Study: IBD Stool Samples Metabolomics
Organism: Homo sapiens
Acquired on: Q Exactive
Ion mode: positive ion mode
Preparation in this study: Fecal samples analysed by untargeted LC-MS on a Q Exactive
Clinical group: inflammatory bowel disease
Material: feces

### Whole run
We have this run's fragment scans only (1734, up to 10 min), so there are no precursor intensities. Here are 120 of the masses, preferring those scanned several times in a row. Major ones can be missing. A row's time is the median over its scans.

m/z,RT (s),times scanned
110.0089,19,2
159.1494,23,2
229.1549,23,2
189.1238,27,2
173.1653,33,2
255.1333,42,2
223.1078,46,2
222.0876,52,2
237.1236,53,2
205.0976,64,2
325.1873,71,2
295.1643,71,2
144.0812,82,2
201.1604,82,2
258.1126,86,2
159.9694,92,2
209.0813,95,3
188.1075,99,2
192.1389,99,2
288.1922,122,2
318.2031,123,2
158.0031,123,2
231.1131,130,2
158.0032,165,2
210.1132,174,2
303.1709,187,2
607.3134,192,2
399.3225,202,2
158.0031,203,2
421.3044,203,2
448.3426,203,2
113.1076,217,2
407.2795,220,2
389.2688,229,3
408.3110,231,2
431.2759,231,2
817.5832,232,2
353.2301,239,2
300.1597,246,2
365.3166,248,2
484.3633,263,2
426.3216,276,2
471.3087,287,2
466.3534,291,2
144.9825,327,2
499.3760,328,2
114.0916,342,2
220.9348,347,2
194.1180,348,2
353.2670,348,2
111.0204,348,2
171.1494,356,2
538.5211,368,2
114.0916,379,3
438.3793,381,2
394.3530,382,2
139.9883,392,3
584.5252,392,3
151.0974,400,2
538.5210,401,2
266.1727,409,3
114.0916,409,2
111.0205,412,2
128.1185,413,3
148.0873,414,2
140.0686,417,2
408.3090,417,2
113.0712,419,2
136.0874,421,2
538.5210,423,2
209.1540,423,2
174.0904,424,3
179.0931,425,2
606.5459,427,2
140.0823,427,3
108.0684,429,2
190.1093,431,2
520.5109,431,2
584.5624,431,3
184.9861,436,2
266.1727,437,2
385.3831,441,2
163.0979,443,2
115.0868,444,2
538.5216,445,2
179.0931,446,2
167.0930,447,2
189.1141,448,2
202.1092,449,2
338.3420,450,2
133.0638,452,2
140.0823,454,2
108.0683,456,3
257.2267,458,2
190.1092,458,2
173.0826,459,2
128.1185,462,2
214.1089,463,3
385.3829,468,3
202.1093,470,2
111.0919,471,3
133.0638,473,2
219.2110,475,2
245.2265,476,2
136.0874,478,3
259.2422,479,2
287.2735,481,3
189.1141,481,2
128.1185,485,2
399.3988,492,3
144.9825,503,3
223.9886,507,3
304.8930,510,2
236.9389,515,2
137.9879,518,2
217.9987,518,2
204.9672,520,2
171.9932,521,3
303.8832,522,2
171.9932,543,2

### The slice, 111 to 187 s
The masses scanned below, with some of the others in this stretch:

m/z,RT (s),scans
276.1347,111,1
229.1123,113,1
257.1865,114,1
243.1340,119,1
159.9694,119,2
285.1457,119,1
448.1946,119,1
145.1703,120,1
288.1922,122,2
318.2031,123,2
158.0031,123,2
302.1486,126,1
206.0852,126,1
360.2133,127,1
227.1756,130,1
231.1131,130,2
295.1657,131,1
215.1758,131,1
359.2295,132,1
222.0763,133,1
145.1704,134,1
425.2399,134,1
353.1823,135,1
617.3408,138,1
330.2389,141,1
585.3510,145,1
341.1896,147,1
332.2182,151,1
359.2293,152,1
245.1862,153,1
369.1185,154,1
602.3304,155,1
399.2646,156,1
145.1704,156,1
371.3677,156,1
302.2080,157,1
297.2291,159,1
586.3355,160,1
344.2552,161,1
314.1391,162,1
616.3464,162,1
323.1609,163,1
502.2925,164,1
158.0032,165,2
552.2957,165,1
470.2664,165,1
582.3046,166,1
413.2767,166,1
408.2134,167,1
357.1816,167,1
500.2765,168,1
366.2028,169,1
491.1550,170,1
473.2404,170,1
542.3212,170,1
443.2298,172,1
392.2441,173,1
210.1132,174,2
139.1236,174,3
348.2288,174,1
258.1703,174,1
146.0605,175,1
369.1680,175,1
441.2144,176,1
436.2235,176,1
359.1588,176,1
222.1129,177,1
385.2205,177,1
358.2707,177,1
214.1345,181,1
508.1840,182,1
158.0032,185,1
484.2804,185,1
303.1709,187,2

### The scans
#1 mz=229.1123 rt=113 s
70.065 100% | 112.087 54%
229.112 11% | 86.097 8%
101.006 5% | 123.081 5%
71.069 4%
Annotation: By mass alone: 112.087 C5H10N3+, 86.097 C5H12N+, 70.065 C4H8N+. Tentative formulas, best first: C9H17N4OS+, score 0.46. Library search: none.

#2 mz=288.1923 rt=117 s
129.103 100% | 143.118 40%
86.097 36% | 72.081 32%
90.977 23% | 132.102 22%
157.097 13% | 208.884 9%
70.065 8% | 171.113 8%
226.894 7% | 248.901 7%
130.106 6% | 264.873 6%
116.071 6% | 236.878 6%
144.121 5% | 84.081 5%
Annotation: Likely formula C13H25N3O4 ([M+H]+, ion C13H26N3O4+). Estimated probability 0.94. Likely class: Carboxylic acids and derivatives.
Chance of each structure for C13H25N3O4 [M+H]+:
  Gly-Val-Leu, CC(C)CC(NC(=O)C(NC(=O)CN)C(C)C)C(=O)O, p=0.32
  Gly-Val-Ile, CCC(C)C(NC(=O)C(NC(=O)CN)C(C)C)C(=O)O, p=0.07
  something else, p=0.61
Assigned peaks:
  m/z 70.065 C4H8N+
  m/z 72.081 C4H10N+
  m/z 84.081 C5H10N+
  m/z 86.097 C5H12N+
  m/z 116.071 C5H10NO2+ (loss of C8H16N2O2)
  m/z 129.103 C6H13N2O+ (loss of C7H13NO3)
  m/z 132.102 C6H14NO2+ (loss of C7H12N2O2)
  m/z 143.118 C7H15N2O+ (loss of C6H11NO3)
  m/z 157.097 C7H13N2O2+ (loss of C6H13NO2)
  m/z 171.113 C8H15N2O2+ (loss of C5H11NO2)

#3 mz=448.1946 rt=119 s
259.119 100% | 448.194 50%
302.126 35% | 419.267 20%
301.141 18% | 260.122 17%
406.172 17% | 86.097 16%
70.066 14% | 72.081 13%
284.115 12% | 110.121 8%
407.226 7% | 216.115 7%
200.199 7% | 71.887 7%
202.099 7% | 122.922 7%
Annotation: Ion formula probably C19H26N7O6+. Estimated probability 0.60. Likely class: Carboxylic acids and derivatives.
Chance of each structure for C19H25N7O6 [M+H]+:
  NC1=NC2NCC(CNc3ccc(C(=O)NC(CCC(=O)O)C(=O)O)cc3)NC2C(=O)N1, p=0.33
  something else, p=0.67
Assigned peaks:
  m/z 70.066 C4H8N+
  m/z 72.081 C4H10N+
  m/z 86.097 C5H12N+
  m/z 259.119 C13H15N4O2+ (loss of C6H11N3O4)
  m/z 284.115 C14H14N5O2+ (loss of C5H12N2O4)
  m/z 301.141 C14H17N6O2+ (loss of C5H9NO4)
  m/z 302.126 C14H16N5O3+ (loss of C5H10N2O3)
  m/z 406.172 C18H24N5O6+ (loss of CH2N2)
  m/z 448.194 precursor

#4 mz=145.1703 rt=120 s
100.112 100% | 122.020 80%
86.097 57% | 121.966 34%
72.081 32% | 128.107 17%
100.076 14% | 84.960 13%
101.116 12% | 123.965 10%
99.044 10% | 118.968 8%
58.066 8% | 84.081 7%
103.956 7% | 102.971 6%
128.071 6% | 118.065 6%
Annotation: Likely formula C8H20N2 ([M+H]+, ion C8H21N2+). Estimated probability 0.90. Likely class: Organonitrogen compounds.
Assigned peaks:
  m/z 58.066 C3H8N+ (loss of C5H13N)
  m/z 72.081 C4H10N+ (loss of C4H11N)
  m/z 86.097 C5H12N+ (loss of C3H9N)
  m/z 100.112 C6H14N+ (loss of C2H7N)

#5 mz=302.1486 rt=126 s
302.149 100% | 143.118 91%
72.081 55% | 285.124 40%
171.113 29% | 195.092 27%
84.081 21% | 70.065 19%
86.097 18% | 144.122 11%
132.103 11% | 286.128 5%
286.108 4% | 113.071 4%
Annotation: By mass alone: 171.113 C8H15N2O2+, 143.118 C7H15N2O+, 132.103 C6H14NO2+, 86.097 C5H12N+, 84.081 C5H10N+, 72.081 C4H10N+, 70.065 C4H8N+. No formula scored well. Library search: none.

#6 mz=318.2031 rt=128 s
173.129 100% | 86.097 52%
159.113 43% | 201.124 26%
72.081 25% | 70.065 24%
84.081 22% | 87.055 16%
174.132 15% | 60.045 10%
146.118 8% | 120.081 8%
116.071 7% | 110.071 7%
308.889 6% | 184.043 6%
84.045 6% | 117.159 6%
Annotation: Likely formula C14H27N3O5 ([M+H]+, ion C14H28N3O5+). Estimated probability 0.96.
Chance of each structure for C14H27N3O5 [M+H]+:
  Ser-Leu-Val, CC(C)CC(NC(=O)C(N)CO)C(=O)NC(C(=O)O)C(C)C, p=0.06
  Ser-Ile-Val, CCC(C)C(NC(=O)C(N)CO)C(=O)NC(C(=O)O)C(C)C, p=0.04
  Leu-Ser-Val, CC(C)CC(N)C(=O)NC(CO)C(=O)NC(C(=O)O)C(C)C, p=0.03
  something else, p=0.87
Assigned peaks:
  m/z 60.045 C2H6NO+
  m/z 70.065 C4H8N+
  m/z 72.081 C4H10N+
  m/z 84.045 C4H6NO+
  m/z 84.081 C5H10N+
  m/z 86.097 C5H12N+
  m/z 87.055 C3H7N2O+
  m/z 110.071 C5H8N3+
  m/z 116.071 C5H10NO2+
  m/z 120.081 C8H10N+
  m/z 146.118 C7H16NO2+ (loss of C7H12N2O3)
  m/z 159.113 C7H15N2O2+ (loss of C7H13NO3)
  m/z 173.129 C8H17N2O2+ (loss of C6H11NO3)
  m/z 201.124 C9H17N2O3+ (loss of C5H11NO2)

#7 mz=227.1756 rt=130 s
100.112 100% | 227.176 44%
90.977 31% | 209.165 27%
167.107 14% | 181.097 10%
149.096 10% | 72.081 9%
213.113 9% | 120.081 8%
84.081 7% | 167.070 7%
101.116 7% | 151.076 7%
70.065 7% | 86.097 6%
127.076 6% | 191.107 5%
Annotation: Composition C12H23N2O2+; not identified further. Estimated probability 0.95.
Assigned peaks:
  m/z 70.065 C4H8N+ (loss of C8H15NO2)
  m/z 72.081 C4H10N+ (loss of C8H13NO2)
  m/z 84.081 C5H10N+ (loss of C7H13NO2)
  m/z 86.097 C5H12N+ (loss of C7H11NO2)
  m/z 100.112 C6H14N+ (loss of C6H9NO2)
  m/z 120.081 C8H10N+
  m/z 127.076 C7H11O2+ (loss of C5H12N2)
  m/z 149.096 C10H13O+
  m/z 167.107 C10H15O2+ (loss of C2H8N2)
  m/z 209.165 C12H21N2O+ (loss of H2O)
  m/z 227.176 precursor

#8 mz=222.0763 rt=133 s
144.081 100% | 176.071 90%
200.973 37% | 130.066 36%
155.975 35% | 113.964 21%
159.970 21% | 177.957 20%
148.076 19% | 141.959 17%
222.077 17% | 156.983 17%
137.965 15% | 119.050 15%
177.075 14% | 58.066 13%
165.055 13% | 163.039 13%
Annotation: Likely formula C11H11NO4 ([M+H]+, ion C11H12NO4+). Estimated probability 0.89.
Assigned peaks:
  m/z 58.066 C3H8N+ (loss of C8H4O4)
  m/z 119.050 C8H7O+ (loss of C3H5NO3)
  m/z 130.066 C9H8N+ (loss of C2H4O4)
  m/z 144.081 C10H10N+ (loss of CH2O4)
  m/z 148.076 C9H10NO+ (loss of C2H2O3)
  m/z 163.039 C9H7O3+ (loss of C2H5NO)
  m/z 165.055 C9H9O3+ (loss of C2H3NO)
  m/z 176.071 C10H10NO2+ (loss of CH2O2)
  m/z 222.077 precursor

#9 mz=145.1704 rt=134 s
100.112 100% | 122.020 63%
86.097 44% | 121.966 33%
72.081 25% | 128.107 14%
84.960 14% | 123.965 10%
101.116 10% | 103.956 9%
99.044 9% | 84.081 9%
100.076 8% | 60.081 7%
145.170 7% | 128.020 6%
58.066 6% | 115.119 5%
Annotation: Likely formula C8H20N2 ([M+H]+, ion C8H21N2+). Estimated probability 0.91. Likely class: Organonitrogen compounds.
Assigned peaks:
  m/z 58.066 C3H8N+ (loss of C5H13N)
  m/z 60.081 C3H10N+ (loss of C5H11N)
  m/z 72.081 C4H10N+ (loss of C4H11N)
  m/z 86.097 C5H12N+ (loss of C3H9N)
  m/z 100.112 C6H14N+ (loss of C2H7N)
  m/z 145.170 precursor

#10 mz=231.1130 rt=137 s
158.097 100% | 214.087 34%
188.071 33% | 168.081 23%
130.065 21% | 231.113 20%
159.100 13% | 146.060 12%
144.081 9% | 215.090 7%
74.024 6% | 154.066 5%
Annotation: Putatively Tetrahydroharman-3-carboxylic acid (C13H14N2O2, [M+H]+): CC1NC(C(=O)O)Cc2c1[nH]c1ccccc21. Compound class: Harmala alkaloids.
Assigned peaks:
  m/z 74.024 C2H4NO2+ (loss of C11H11N)
  m/z 130.065 C9H8N+ indolylmethyl (quinolinium)
  m/z 144.081 C10H10N+ (loss of C3H5NO2)
  m/z 146.060 C9H8NO+ (loss of C4H7NO)
  m/z 154.066 C11H8N+ (loss of C2H7NO2)
  m/z 158.097 C11H12N+ (loss of C2H3NO2)
  m/z 168.081 C12H10N+ (loss of CH5NO2)
  m/z 188.071 C11H10NO2+ (loss of C2H5N)
  m/z 214.087 C13H12NO2+ (loss of NH3)
  m/z 231.113 precursor

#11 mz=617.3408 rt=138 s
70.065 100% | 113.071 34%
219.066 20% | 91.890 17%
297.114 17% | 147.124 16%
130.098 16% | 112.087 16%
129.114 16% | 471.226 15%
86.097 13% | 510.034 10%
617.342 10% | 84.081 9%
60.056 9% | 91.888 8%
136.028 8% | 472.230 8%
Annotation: By mass alone: 147.124 C5H15N4O+, 130.098 C5H12N3O+, 129.114 C5H13N4+, 113.071 C5H9N2O+, 112.087 C5H10N3+, 86.097 C5H12N+, 84.081 C5H10N+, 70.065 C4H8N+. No formula scored well. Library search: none.

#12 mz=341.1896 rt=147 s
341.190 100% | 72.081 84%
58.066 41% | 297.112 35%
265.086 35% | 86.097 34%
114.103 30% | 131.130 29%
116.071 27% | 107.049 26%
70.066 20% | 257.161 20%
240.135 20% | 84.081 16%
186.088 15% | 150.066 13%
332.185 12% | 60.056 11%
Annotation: Ion formula probably C17H29N2O3S+. Estimated probability 0.53.
Assigned peaks:
  m/z 58.066 C3H8N+
  m/z 70.066 C4H8N+
  m/z 72.081 C4H10N+
  m/z 84.081 C5H10N+
  m/z 86.097 C5H12N+
  m/z 107.049 C7H7O+
  m/z 116.071 C5H10NO2+
  m/z 341.190 precursor

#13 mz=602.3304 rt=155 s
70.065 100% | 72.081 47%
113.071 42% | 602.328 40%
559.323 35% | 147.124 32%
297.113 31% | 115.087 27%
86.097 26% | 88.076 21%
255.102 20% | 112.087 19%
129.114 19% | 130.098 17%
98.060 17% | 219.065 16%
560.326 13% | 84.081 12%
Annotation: By mass alone: 147.124 C5H15N4O+, 130.098 C5H12N3O+, 129.114 C5H13N4+, 115.087 C5H11N2O+, 113.071 C5H9N2O+, 112.087 C5H10N3+, 98.060 C5H8NO+, 88.076 C4H10NO+, 86.097 C5H12N+, 84.081 C5H10N+, 72.081 C4H10N+, 70.065 C4H8N+. Tentative formulas, best first: C29H44N7O7+, score 0.08. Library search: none.

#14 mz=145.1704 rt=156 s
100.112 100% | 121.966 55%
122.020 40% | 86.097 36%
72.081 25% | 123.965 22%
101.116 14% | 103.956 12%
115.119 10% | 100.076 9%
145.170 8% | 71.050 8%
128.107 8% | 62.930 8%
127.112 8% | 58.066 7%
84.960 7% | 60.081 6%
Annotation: Likely formula C8H20N2 ([M+H]+, ion C8H21N2+). Estimated probability 0.91. Likely class: Organonitrogen compounds.
Assigned peaks:
  m/z 58.066 C3H8N+ (loss of C5H13N)
  m/z 60.081 C3H10N+ (loss of C5H11N)
  m/z 72.081 C4H10N+ (loss of C4H11N)
  m/z 86.097 C5H12N+ (loss of C3H9N)
  m/z 100.112 C6H14N+ (loss of C2H7N)
  m/z 145.170 precursor

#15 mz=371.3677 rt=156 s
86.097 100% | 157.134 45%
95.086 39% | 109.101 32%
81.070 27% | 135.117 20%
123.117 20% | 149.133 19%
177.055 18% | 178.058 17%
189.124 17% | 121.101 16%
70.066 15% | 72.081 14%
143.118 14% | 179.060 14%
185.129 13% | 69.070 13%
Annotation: By mass alone: 157.134 C8H17N2O+, 149.133 C11H17+, 143.118 C7H15N2O+, 135.117 C10H15+, 123.117 C9H15+, 121.101 C9H13+, 109.101 C8H13+, 95.086 C7H11+, 86.097 C5H12N+, 81.070 C6H9+, 72.081 C4H10N+, 70.066 C4H8N+, 69.070 C5H9+. No formula scored well. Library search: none.

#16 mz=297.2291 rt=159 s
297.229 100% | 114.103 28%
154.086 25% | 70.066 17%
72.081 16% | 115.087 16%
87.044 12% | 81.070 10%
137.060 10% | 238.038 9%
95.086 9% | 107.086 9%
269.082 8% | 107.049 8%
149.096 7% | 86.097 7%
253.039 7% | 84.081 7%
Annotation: By mass alone: 154.086 C8H12NO2+, 115.087 C5H11N2O+, 114.103 C5H12N3+, 107.086 C8H11+, 95.086 C7H11+, 87.044 C4H7O2+, 86.097 C5H12N+, 84.081 C5H10N+, 81.070 C6H9+, 72.081 C4H10N+, 70.066 C4H8N+. Tentative formulas, best first: C15H29N4O2+, score 0.25. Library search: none.

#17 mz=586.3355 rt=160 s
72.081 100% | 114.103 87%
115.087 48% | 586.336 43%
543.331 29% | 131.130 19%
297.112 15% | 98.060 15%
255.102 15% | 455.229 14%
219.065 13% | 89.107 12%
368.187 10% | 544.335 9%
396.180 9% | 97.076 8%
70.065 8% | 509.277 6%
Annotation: Neutral losses: HNCO to 543.331. By mass alone: 131.130 C5H15N4+, 115.087 C5H11N2O+, 114.103 C5H12N3+, 98.060 C5H8NO+, 97.076 C5H9N2+, 89.107 C4H13N2+, 72.081 C4H10N+, 70.065 C4H8N+. Tentative formulas, best first: C29H44N7O6+, score 0.18. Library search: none.

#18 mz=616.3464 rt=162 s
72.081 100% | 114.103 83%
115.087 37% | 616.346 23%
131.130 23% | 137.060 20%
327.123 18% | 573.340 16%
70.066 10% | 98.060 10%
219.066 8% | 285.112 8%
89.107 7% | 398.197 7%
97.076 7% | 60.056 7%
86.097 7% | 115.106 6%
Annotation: Neutral losses: HNCO to 573.340. By mass alone: 137.060 C8H9O2+, 131.130 C5H15N4+, 115.087 C5H11N2O+, 114.103 C5H12N3+, 98.060 C5H8NO+, 97.076 C5H9N2+, 89.107 C4H13N2+, 86.097 C5H12N+, 72.081 C4H10N+, 70.066 C4H8N+. No formula scored well. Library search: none.

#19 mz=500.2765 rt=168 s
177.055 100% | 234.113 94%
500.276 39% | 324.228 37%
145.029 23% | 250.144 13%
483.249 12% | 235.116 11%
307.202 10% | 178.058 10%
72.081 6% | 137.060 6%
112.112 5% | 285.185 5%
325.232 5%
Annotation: Composition C27H38N3O6+; not identified further. Estimated probability 1.00.
Assigned peaks:
  m/z 72.081 C4H10N+
  m/z 112.112 C7H14N+
  m/z 137.060 C8H9O2+
  m/z 145.029 C9H5O2+
  m/z 177.055 C10H9O3+
  m/z 234.113 C13H16NO3+
  m/z 250.144 C14H20NO3+
  m/z 285.185 C19H25O2+
  m/z 307.202 C17H27N2O3+ (loss of C10H11NO3)
  m/z 324.228 C17H30N3O3+ (loss of C10H8O3)
  m/z 483.249 C27H35N2O6+ (loss of NH3)
  m/z 500.276 precursor

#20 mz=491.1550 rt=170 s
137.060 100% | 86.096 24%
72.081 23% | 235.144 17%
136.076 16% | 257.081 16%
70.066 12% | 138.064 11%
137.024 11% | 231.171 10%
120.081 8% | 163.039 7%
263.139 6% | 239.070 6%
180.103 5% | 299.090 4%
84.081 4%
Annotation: By mass alone: 137.060 C8H9O2+, 136.076 C8H10NO+, 120.081 C8H10N+, 86.096 C5H12N+, 72.081 C4H10N+, 70.066 C4H8N+. No formula scored well. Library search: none.

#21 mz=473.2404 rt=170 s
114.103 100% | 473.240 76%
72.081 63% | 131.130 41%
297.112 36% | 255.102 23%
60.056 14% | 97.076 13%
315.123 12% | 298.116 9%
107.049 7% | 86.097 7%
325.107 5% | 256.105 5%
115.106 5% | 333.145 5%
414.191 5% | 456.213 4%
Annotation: Likely formula C24H32N4O6 ([M+H]+, ion C24H33N4O6+). Estimated probability 0.94.
Assigned peaks:
  m/z 72.081 C4H10N+
  m/z 86.097 C5H12N+
  m/z 97.076 C5H9N2+
  m/z 107.049 C7H7O+
  m/z 114.103 C5H12N3+
  m/z 131.130 C5H15N4+
  m/z 255.102 C16H15O3+
  m/z 297.112 C18H17O4+ (loss of C6H16N4O2)
  m/z 315.123 C18H19O5+ (loss of C6H14N4O)
  m/z 325.107 C19H17O5+ (loss of C5H16N4O)
  m/z 333.145 C17H21N2O5+ (loss of C7H12N2O)
  m/z 456.213 C24H30N3O6+ (loss of NH3)
  m/z 473.240 precursor

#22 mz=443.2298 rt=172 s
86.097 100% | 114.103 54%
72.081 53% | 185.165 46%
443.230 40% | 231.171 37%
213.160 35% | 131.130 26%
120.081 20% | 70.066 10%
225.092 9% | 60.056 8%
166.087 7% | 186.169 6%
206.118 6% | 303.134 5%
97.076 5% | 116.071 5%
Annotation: Likely formula C23H30N4O5 ([M+H]+, ion C23H31N4O5+). This scan alone may not settle the call. Estimated probability 0.92.
Assigned peaks:
  m/z 70.066 C4H8N+
  m/z 72.081 C4H10N+
  m/z 86.097 C5H12N+
  m/z 97.076 C5H9N2+
  m/z 114.103 C5H12N3+
  m/z 116.071 C5H10NO2+
  m/z 120.081 C8H10N+
  m/z 131.130 C5H15N4+
  m/z 166.087 C9H12NO2+
  m/z 185.165 C10H21N2O+
  m/z 206.118 C12H16NO2+
  m/z 213.160 C11H21N2O2+
  m/z 225.092 C15H13O2+
  m/z 231.171 C11H23N2O3+
  m/z 303.134 C16H19N2O4+ (loss of C7H12N2O)
  m/z 443.230 precursor

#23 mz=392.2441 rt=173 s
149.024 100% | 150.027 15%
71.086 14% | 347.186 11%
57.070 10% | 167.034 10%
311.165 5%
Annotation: Neutral losses: C2H7N to 347.186. Tentative formulas, best first: C22H34NO5+, score 0.72. Assuming C22H34NO5+: assigned ions: 347.186 C20H27O5+, 311.165 C20H23O3+, 167.034 C8H7O4+, 149.024 C8H5O3+, 71.086 C5H11+, 57.070 C4H9+. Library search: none.

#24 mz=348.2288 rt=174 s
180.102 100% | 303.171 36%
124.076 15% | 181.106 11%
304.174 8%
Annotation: Ion C19H30N3O3+; neutral C19H29N3O3, RDBE 7; structure open.
Assigned peaks:
  m/z 124.076 C7H10NO+
  m/z 180.102 C10H14NO2+ (loss of C9H16N2O)
  m/z 303.171 C17H23N2O3+ (loss of C2H7N)

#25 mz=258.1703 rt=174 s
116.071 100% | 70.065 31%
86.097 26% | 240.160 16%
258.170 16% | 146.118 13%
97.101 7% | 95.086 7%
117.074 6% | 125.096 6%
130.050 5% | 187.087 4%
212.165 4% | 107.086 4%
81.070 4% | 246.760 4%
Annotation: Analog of 3-hydroxynonanoyl proline (CCCCCCC(O)CC(=O)N1CCCC1C(=O)O); mass difference -14.0157, -CH2. Formula C13H23NO4, [M+H]+. Treat the relationship as a lead only.
Assigned peaks:
  m/z 70.065 C4H8N+ (loss of C9H16O4)
  m/z 81.070 C6H9+ (loss of C7H15NO4)
  m/z 95.086 C7H11+ (loss of C6H13NO4)
  m/z 97.101 C7H13+ (loss of C6H11NO4)
  m/z 107.086 C8H11+ (loss of C5H13NO4)
  m/z 116.071 C5H10NO2+ (loss of C8H14O2)
  m/z 125.096 C8H13O+ (loss of C5H11NO3)
  m/z 212.165 C12H22NO2+ (loss of CH2O2)
  m/z 240.160 C13H22NO3+ (loss of H2O)
  m/z 258.170 precursor

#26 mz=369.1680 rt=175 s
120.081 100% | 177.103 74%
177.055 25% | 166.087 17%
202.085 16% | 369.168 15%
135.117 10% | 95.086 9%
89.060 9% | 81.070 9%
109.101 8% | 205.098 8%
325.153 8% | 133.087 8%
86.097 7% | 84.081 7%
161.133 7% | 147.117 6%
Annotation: By mass alone: 166.087 C9H12NO2+, 161.133 C12H17+, 147.117 C11H15+, 135.117 C10H15+, 120.081 C8H10N+, 109.101 C8H13+, 95.086 C7H11+, 89.060 C4H9O2+, 86.097 C5H12N+, 84.081 C5H10N+, 81.070 C6H9+. No formula scored well. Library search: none.

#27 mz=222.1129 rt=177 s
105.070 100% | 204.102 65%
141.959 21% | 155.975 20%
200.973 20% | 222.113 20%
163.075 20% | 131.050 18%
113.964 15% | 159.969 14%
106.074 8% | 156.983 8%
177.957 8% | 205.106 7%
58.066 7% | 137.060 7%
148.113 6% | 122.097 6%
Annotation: Likely formula C12H15NO3 ([M+H]+, ion C12H16NO3+). Estimated probability 0.95.
Chance of each structure for C12H15NO3 [M+H]+:
  O=C(O)CCC(=O)NCCc1ccccc1, p=0.50
  something else, p=0.50
Assigned peaks:
  m/z 58.066 C3H8N+ (loss of C9H8O3)
  m/z 105.070 C8H9+ (loss of C4H7NO3)
  m/z 122.097 C8H12N+ (loss of C4H4O3)
  m/z 131.050 C9H7O+ (loss of C3H9NO2)
  m/z 137.060 C8H9O2+ (loss of C4H7NO)
  m/z 148.113 C10H14N+ (loss of C2H2O3)
  m/z 163.075 C10H11O2+ (loss of C2H5NO)
  m/z 204.102 C12H14NO2+ (loss of H2O)
  m/z 222.113 precursor

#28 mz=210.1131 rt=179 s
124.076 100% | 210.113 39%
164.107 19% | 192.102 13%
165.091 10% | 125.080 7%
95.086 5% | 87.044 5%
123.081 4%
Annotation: Likely formula C11H15NO3 ([M+H]+, ion C11H16NO3+). Estimated probability 0.76.
Assigned peaks:
  m/z 87.044 C4H7O2+ (loss of C7H9NO)
  m/z 95.086 C7H11+ (loss of C4H5NO3)
  m/z 123.081 C8H11O+ (loss of C3H5NO2)
  m/z 124.076 C7H10NO+ (loss of C4H6O2)
  m/z 164.107 C10H14NO+ (loss of CH2O2)
  m/z 165.091 C10H13O2+ (loss of CH3NO)
  m/z 192.102 C11H14NO2+ (loss of H2O)
  m/z 210.113 precursor

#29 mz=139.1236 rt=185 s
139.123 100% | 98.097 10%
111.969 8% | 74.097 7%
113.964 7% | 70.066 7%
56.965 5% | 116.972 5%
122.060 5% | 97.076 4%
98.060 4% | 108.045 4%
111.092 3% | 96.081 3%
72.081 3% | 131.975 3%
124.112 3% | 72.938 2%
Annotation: Ion formula probably C8H15N2+. This scan alone may not settle the call.

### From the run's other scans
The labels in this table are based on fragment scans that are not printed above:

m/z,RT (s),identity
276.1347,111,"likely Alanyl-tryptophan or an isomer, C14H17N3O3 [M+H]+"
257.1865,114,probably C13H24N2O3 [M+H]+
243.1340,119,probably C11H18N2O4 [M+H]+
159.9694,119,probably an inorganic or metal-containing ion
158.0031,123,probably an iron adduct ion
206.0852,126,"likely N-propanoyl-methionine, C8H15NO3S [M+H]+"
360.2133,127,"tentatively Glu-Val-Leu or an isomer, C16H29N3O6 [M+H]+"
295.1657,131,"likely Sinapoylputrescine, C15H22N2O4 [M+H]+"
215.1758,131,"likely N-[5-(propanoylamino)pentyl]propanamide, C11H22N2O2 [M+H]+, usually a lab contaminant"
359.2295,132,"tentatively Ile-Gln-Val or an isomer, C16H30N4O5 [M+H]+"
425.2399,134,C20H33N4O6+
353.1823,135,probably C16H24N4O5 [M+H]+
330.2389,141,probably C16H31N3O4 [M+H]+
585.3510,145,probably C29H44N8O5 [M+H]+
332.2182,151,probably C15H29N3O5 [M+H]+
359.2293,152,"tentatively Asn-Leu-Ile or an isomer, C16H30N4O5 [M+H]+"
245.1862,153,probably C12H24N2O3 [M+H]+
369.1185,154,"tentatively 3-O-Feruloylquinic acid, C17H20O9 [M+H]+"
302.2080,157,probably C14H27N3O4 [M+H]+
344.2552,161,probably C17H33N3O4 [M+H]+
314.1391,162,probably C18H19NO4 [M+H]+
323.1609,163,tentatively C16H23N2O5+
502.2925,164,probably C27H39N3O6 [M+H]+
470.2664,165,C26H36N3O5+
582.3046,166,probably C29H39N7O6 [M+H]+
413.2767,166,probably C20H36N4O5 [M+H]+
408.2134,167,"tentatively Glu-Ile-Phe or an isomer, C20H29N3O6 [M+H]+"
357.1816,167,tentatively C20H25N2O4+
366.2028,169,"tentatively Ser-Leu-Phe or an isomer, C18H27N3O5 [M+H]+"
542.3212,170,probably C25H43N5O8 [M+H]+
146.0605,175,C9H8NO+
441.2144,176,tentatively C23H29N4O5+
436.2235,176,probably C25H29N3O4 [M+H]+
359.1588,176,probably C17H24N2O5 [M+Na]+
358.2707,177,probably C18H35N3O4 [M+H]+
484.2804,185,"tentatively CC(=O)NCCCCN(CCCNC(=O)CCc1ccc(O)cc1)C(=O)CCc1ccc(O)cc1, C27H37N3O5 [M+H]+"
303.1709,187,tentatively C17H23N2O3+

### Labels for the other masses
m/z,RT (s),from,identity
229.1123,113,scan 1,unknown
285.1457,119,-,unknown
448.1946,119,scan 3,tentatively C19H26N7O6+
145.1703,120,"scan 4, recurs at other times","probably C8H20N2 [M+H]+ (perhaps background, or a peak's tail)"
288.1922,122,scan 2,probably C13H25N3O4 [M+H]+
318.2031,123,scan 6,probably C14H27N3O5 [M+H]+
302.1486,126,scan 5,unknown
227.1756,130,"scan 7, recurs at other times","C12H23N2O2+ (perhaps background, or a peak's tail)"
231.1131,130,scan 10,"putatively Tetrahydroharman-3-carboxylic acid, C13H14N2O2 [M+H]+"
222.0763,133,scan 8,probably C11H11NO4 [M+H]+
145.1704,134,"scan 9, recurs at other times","probably C8H20N2 [M+H]+ (perhaps background, or a peak's tail)"
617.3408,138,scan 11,unknown
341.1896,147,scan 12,tentatively C17H29N2O3S+
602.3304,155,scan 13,unknown
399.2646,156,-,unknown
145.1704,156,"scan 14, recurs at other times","probably C8H20N2 [M+H]+ (perhaps background, or a peak's tail)"
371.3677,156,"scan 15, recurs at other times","unknown (perhaps background, or a peak's tail)"
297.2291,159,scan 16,unknown
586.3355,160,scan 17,unknown
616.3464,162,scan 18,unknown
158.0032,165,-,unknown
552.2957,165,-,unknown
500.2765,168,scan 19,C27H38N3O6+
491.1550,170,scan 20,unknown
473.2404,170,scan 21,probably C24H32N4O6 [M+H]+
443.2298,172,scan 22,probably C23H30N4O5 [M+H]+
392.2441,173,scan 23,unknown
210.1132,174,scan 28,probably C11H15NO3 [M+H]+
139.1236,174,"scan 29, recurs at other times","tentatively C8H15N2+ (perhaps background, or a peak's tail)"
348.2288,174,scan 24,C19H30N3O3+
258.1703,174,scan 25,probably C13H23NO4 [M+H]+
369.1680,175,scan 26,unknown
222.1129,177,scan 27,probably C12H15NO3 [M+H]+
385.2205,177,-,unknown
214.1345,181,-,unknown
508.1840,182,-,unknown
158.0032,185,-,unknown